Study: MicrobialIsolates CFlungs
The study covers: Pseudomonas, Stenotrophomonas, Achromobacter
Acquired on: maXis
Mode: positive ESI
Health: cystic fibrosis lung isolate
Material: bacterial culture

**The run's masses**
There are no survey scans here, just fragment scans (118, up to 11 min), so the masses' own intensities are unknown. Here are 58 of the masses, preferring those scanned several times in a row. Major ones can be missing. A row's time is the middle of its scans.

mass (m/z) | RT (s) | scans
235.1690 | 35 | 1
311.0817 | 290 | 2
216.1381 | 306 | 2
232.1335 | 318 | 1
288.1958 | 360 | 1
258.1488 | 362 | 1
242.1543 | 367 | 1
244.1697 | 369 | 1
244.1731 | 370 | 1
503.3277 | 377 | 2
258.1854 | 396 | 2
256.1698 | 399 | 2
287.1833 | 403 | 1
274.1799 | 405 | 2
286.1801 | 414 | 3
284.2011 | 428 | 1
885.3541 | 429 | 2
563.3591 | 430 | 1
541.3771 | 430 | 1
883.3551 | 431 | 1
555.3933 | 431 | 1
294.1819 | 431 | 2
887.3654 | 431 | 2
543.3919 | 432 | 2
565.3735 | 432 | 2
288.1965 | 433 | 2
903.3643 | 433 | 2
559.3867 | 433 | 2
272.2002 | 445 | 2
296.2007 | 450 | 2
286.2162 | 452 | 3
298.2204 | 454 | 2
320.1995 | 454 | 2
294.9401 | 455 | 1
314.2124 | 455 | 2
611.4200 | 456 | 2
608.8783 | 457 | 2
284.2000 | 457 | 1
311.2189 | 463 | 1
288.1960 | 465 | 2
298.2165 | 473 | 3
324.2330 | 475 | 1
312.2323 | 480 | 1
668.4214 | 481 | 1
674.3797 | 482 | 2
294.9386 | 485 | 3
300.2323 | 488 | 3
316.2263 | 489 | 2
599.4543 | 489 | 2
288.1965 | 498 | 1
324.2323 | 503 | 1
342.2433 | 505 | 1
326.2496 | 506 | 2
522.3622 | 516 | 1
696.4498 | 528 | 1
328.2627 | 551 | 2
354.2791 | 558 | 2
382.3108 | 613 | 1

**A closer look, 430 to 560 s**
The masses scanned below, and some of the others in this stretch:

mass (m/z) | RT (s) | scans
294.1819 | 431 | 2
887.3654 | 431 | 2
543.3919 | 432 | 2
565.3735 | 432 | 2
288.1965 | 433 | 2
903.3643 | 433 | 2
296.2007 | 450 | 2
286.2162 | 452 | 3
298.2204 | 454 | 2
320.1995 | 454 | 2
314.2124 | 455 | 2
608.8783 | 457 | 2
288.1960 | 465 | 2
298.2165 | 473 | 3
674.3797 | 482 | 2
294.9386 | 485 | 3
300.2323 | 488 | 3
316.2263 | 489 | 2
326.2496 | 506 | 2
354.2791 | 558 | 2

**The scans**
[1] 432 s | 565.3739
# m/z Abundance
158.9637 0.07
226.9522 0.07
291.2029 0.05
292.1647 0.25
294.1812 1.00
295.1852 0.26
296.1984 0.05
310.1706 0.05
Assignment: The ion is C36H50N2NaO2+. Confidence 0.98.

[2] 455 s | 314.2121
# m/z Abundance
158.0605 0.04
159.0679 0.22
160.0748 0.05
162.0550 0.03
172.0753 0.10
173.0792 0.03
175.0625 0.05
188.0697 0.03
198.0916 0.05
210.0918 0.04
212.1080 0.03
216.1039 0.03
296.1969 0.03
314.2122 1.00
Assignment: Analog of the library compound (CCCCCC=CCc1c(C)c(O)c2ccccc2[n+]1[O-]); mass difference +28.0313, +C2H4. Likely C20H27NO2, observed as [M+H]+. The link is tentative.

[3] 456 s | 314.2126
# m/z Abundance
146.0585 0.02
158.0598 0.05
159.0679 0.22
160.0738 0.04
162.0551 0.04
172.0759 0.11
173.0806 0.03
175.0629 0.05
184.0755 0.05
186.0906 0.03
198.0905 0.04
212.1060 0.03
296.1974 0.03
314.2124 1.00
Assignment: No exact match. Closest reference: a known compound, CCCCCC=CCc1c(C)c(O)c2ccccc2[n+]1[O-] ([M+H]+ 286.1802), shifted by +28.0313 (+C2H4). Likely C20H27NO2, observed as [M+H]+.

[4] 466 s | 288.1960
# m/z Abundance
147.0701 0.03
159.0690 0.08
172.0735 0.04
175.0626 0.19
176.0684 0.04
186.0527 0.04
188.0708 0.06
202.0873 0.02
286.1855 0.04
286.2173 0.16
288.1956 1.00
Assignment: The ion is C18H26NO2+. Confidence 1.00. Class: Quinolines and derivatives.

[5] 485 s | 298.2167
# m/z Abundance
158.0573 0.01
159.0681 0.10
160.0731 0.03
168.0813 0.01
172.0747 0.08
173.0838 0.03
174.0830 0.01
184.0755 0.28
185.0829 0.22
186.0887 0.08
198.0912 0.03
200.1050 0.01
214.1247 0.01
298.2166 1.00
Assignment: Formula only (level 4): ion C20H28NO+; adduct uncertain.

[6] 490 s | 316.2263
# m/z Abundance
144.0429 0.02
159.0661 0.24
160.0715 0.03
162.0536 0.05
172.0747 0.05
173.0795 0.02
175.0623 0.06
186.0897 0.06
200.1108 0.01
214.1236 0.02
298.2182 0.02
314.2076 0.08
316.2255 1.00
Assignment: C20H30NO2+; most likely C20H29NO2 as [M+H]+. No structure assigned. Confidence 0.99. Class: Quinolines and derivatives.
Chance of each structure for C20H29NO2 [M+H]+:
- CCCCCCCCCCCc1cc(O)c2ccccc2[n+]1[O-] (in silico) (0.13)
- other (0.87)

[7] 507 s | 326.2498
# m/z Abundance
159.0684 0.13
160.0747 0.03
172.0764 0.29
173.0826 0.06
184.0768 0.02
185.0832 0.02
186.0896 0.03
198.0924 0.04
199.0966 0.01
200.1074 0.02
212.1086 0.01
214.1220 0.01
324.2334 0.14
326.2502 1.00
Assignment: C22H32NO+; most likely C22H31NO as [M+H]+. No structure assigned. Confidence 0.96. Class: Quinolines and derivatives.

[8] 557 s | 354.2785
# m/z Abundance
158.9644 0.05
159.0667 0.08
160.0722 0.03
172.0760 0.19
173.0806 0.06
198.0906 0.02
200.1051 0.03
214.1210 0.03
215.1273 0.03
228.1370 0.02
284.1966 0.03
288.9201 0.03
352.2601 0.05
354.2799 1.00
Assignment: C24H36NO+; most likely C24H35NO as [M+H]+. No structure assigned. Confidence 0.95. Class: Quinolines and derivatives.
Chance of each structure for C24H35NO [M+H]+:
- CCCCCCCCC=CCCCCCc1cc(=O)c2ccccc2[nH]1 (in silico) (0.12)
- other (0.88)

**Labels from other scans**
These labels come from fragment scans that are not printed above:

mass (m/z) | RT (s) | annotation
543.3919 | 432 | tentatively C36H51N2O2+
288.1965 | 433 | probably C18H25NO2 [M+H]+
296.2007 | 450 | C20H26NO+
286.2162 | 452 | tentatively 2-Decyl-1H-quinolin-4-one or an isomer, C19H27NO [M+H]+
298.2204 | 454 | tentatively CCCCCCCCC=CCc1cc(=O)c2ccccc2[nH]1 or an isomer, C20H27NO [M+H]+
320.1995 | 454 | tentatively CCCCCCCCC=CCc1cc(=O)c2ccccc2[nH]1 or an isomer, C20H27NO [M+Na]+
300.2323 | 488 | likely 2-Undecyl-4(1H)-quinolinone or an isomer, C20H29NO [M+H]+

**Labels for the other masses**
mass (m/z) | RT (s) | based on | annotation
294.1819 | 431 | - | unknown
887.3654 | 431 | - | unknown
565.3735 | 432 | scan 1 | C36H50N2NaO2+
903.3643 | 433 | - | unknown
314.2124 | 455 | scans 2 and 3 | probably C20H27NO2 [M+H]+
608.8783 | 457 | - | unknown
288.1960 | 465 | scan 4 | C18H26NO2+
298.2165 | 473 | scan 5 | C20H28NO+
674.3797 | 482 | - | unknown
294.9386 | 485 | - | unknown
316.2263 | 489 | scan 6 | probably C20H29NO2 [M+H]+
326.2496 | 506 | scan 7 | probably C22H31NO [M+H]+
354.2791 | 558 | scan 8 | probably C24H35NO [M+H]+